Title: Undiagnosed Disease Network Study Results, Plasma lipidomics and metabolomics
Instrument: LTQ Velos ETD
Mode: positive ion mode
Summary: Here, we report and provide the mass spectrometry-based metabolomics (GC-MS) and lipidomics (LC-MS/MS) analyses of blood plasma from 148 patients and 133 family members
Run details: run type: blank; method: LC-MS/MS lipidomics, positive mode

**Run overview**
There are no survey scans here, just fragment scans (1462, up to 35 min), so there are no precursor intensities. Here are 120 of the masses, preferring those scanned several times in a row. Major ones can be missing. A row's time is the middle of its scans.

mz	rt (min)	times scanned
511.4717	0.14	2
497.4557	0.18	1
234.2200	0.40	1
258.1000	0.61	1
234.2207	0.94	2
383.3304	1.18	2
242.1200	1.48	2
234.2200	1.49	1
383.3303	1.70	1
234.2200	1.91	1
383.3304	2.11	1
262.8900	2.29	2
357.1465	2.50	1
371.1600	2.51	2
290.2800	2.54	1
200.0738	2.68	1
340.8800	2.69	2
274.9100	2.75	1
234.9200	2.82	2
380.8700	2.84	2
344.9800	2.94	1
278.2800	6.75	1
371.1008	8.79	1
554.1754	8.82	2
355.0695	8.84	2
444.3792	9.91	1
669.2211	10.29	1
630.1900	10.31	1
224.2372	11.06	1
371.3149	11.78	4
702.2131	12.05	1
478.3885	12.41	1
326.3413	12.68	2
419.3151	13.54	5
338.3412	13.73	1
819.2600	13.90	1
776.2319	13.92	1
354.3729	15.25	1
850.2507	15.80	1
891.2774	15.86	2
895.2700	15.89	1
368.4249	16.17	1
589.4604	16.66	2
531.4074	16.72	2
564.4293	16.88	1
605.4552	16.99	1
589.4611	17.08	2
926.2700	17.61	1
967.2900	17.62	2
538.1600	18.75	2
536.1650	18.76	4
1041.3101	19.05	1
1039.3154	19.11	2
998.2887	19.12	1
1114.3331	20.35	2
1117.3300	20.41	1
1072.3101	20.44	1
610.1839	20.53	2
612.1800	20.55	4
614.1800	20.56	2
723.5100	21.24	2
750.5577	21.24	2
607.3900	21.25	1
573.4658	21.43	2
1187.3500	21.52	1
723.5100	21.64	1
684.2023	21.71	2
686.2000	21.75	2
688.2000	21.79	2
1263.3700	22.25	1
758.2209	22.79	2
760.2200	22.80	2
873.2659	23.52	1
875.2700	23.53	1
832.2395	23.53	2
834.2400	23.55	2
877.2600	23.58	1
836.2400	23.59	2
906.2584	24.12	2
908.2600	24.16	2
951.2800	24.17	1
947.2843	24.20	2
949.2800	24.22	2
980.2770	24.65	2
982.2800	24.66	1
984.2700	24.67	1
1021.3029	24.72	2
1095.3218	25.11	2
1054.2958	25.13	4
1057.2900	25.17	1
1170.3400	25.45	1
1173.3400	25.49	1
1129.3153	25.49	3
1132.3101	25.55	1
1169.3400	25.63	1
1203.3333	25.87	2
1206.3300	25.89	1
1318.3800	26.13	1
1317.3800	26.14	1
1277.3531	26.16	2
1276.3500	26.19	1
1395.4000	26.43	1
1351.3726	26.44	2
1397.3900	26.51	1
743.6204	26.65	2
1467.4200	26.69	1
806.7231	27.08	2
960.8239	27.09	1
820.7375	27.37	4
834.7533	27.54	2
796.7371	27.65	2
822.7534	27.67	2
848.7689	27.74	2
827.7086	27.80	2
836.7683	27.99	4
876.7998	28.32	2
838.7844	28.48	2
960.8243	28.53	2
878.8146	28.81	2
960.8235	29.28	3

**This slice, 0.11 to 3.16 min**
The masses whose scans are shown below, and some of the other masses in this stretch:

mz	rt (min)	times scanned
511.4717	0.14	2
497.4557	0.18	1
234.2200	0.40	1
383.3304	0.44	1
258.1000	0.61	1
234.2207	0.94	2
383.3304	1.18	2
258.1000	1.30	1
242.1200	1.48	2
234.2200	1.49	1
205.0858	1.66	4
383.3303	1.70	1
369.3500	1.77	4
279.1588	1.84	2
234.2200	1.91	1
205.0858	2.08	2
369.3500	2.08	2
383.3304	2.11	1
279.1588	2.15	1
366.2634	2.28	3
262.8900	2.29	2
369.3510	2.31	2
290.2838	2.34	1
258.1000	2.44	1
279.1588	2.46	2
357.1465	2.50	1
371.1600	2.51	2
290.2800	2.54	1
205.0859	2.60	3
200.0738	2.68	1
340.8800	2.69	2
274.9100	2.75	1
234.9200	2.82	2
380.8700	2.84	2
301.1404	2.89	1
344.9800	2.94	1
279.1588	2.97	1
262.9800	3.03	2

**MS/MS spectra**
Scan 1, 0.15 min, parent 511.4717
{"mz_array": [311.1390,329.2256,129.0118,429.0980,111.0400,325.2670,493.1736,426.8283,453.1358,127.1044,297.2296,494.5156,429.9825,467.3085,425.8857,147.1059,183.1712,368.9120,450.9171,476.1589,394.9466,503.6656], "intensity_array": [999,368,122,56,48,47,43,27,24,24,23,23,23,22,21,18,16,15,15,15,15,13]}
Ion formula C32H63O4+; adduct and structure open. A better scan would help confirm this. Much of the strong signal is not assigned to this ion.

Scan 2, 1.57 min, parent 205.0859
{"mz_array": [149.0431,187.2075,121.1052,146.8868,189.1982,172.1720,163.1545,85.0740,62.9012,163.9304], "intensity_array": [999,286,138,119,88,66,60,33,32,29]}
Reads as inorganic or metal-containing ion. A better scan would help confirm this. Estimated probability 0.78.

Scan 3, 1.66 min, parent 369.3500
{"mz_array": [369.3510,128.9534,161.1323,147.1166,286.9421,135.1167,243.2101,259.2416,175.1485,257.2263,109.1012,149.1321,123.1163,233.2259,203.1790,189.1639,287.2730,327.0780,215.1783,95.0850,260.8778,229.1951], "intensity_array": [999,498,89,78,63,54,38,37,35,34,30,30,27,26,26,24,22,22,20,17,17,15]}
Ion formula probably C27H45+. A better scan would help confirm this.

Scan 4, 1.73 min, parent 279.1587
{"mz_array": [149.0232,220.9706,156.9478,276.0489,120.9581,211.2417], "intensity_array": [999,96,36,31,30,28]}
Ion C16H23O4+, likely [M+H]+ of C16H22O4; structure open. Estimated probability 0.96.
Fragment ions: 149.0232 C8H5O3+ loss of C8H18O

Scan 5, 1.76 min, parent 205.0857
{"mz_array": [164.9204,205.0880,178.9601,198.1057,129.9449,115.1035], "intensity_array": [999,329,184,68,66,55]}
Ion formula probably C12H13O3+.

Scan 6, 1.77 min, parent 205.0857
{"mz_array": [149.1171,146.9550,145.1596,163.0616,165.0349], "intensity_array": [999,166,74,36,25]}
Ion formula probably C12H13O3+. Much of the strong signal is not assigned to this ion.

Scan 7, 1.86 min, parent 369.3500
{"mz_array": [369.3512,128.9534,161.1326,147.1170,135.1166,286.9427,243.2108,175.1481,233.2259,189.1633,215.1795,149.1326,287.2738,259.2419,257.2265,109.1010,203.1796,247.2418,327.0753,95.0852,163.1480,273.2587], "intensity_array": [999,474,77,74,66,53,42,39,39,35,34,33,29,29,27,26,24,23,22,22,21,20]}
Ion formula C27H45+; adduct and structure open. A better scan would help confirm this.

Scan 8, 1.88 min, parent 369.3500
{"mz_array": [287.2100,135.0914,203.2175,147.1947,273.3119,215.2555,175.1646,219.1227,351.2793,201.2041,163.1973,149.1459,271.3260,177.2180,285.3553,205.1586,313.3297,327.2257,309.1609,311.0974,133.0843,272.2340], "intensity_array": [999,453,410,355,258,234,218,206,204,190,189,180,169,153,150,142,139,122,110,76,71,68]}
Ion formula C27H45+; adduct and structure open. A better scan would help confirm this. Much of the strong signal is not assigned to this ion.

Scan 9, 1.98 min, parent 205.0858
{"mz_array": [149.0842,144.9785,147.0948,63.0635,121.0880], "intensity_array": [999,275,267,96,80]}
Ion formula probably C12H13O3+. A better scan would help confirm this. Much of the strong signal is not assigned to this ion.

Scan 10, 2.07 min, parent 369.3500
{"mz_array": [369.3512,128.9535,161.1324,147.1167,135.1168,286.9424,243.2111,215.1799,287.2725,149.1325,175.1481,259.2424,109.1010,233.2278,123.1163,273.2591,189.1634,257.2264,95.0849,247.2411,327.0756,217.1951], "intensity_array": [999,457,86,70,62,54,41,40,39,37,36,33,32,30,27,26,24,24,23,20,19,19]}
Ion formula C27H45+; adduct and structure open. A better scan would help confirm this.

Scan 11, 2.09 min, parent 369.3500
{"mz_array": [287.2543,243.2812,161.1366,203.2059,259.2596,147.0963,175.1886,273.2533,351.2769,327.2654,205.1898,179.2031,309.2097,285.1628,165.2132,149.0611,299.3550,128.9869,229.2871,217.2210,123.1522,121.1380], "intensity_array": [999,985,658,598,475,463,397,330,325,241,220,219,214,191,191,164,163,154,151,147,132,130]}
Ion formula C27H45+; adduct and structure open. A better scan would help confirm this. Much of the strong signal is not assigned to this ion.

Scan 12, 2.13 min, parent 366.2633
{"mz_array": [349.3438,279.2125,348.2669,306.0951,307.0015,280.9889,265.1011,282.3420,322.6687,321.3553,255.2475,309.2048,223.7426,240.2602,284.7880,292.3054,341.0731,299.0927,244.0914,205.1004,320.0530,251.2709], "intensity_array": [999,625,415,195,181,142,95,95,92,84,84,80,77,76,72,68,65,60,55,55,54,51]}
Ion formula probably C21H36NO4+. Much of the strong signal is not assigned to this ion.

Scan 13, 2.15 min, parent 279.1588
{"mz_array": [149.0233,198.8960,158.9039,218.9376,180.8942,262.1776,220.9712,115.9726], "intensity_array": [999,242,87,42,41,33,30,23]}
Ion C16H23O4+, likely [M+H]+ of C16H22O4; structure open. Estimated probability 0.93.
Fragment ions: 149.0233 C8H5O3+ loss of C8H18O

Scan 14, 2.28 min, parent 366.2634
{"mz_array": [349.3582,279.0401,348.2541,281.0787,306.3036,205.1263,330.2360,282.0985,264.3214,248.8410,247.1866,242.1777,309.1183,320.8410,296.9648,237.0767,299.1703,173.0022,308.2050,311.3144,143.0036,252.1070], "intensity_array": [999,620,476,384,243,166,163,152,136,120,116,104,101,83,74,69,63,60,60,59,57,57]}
Ion formula probably C21H36NO4+. Much of the strong signal is not assigned to this ion.

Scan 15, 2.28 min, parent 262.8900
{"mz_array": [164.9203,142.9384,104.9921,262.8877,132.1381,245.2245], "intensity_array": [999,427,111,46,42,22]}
Reads as inorganic or metal-containing ion. Estimated probability 0.80.

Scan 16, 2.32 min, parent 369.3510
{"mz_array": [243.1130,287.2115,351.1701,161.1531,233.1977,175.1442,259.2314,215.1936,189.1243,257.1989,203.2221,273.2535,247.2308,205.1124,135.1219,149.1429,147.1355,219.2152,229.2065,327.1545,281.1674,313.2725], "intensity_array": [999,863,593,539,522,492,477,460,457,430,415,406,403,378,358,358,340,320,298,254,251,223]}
Ion formula C27H45+; adduct and structure open. A better scan would help confirm this. Much of the strong signal is not assigned to this ion.

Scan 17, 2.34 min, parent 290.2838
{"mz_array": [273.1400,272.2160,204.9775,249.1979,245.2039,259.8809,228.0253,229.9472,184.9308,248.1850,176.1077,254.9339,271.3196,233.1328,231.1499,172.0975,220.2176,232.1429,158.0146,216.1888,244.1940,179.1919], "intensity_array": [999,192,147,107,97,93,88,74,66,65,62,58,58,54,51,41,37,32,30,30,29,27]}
Ion formula probably C20H36N+. Much of the strong signal is not assigned to this ion.

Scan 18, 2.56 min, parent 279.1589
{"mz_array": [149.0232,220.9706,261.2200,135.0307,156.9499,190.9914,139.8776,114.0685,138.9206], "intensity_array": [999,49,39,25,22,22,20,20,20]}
Ion C16H23O4+, likely [M+H]+ of C16H22O4; structure open. A better scan would help confirm this. Estimated probability 0.90.
Fragment ions: 149.0232 C8H5O3+ loss of C8H18O
Possible structures for C16H22O4 [M+H]+ (probability): 0.29 Dibutyl phthalate, CCCCOC(=O)c1ccccc1C(=O)OCCCC | 0.09 Diisobutyl phthalate, CC(C)COC(=O)c1ccccc1C(=O)OCC(C)C | 0.06 MEHP, CCCCC(CC)COC(=O)c1ccccc1C(=O)O | 0.04 Octyl hydrogen phthalate, CCCCCCCCOC(=O)c1ccccc1C(=O)O | 0.52 something else

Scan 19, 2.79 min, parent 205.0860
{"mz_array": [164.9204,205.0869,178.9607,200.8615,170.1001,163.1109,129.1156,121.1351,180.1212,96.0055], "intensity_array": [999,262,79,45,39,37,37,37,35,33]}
Ion formula probably C12H13O3+. A better scan would help confirm this.

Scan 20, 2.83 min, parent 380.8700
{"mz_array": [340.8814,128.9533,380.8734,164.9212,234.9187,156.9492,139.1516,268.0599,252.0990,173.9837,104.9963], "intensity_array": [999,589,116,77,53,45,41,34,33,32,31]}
Reads as inorganic or metal-containing ion. Estimated probability 0.80.

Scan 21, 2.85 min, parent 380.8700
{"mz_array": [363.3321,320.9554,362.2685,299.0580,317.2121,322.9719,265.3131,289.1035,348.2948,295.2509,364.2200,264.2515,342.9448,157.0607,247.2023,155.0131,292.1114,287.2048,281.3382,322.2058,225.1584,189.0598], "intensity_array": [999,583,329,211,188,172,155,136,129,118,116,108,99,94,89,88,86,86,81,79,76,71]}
Reads as inorganic or metal-containing ion. A better scan would help confirm this. Estimated probability 0.78.

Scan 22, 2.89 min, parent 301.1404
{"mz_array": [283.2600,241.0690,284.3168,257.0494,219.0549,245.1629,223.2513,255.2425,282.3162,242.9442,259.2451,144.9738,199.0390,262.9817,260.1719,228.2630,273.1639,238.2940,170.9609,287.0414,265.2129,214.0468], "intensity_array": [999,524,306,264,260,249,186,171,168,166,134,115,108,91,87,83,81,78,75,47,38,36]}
Ion formula probably C16H22NaO4+. A better scan would help confirm this. Much of the strong signal is not assigned to this ion.

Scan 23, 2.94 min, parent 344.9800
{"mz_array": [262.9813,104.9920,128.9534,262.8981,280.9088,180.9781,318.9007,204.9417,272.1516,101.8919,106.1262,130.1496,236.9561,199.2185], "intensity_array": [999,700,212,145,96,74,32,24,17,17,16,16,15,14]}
Reads as inorganic or metal-containing ion. Estimated probability 0.80.

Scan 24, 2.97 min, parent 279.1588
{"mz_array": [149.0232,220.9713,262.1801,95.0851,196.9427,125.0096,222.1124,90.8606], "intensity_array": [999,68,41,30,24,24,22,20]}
Ion C16H23O4+, likely [M+H]+ of C16H22O4; structure open. Estimated probability 0.96.
Fragment ions: 149.0232 C8H5O3+ loss of C8H18O

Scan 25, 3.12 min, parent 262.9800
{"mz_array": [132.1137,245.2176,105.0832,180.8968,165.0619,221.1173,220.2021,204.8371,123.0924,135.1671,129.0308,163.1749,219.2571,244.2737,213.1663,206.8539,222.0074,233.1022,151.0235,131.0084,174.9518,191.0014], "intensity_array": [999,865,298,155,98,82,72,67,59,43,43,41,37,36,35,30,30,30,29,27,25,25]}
Unknown.

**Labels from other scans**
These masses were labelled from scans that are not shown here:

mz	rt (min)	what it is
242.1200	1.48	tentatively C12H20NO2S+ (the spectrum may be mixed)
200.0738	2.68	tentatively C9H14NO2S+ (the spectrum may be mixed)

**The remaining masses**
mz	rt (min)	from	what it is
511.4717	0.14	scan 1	probably C32H63O4+ (the spectrum may be mixed)
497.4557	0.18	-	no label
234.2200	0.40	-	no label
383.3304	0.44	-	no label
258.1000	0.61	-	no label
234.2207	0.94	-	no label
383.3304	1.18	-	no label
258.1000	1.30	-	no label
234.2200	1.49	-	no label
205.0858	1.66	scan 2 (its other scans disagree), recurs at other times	probably an inorganic or metal-containing ion (perhaps background, or a peak's tail)
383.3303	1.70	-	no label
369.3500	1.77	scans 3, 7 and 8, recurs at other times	tentatively C27H45+ (perhaps background, or a peak's tail)
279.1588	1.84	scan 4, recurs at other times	probably C16H22O4 [M+H]+ (perhaps background, or a peak's tail)
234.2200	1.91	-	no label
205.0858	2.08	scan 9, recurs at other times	tentatively C12H13O3+ (the spectrum may be mixed) (perhaps background, or a peak's tail)
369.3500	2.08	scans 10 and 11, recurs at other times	probably C27H45+ (perhaps background, or a peak's tail)
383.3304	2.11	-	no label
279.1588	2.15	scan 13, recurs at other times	probably C16H22O4 [M+H]+ (perhaps background, or a peak's tail)
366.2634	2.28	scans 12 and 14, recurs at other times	tentatively C21H36NO4+ (the spectrum may be mixed) (perhaps background, or a peak's tail)
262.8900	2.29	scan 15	probably an inorganic or metal-containing ion
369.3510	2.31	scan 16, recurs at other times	probably C27H45+ (the spectrum may be mixed) (perhaps background, or a peak's tail)
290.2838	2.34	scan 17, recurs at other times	tentatively C20H36N+ (the spectrum may be mixed) (perhaps background, or a peak's tail)
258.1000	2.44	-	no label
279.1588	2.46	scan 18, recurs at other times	probably C16H22O4 [M+H]+ (perhaps background, or a peak's tail)
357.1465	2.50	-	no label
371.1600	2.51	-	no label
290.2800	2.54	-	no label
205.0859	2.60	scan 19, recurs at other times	tentatively C12H13O3+ (perhaps background, or a peak's tail)
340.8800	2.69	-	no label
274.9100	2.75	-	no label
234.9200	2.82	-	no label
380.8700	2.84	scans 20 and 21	probably an inorganic or metal-containing ion
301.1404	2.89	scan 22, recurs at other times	tentatively C16H22NaO4+ (the spectrum may be mixed) (perhaps background, or a peak's tail)
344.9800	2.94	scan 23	probably an inorganic or metal-containing ion
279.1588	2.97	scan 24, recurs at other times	probably C16H22O4 [M+H]+ (perhaps background, or a peak's tail)
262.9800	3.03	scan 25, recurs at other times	no label (perhaps background, or a peak's tail)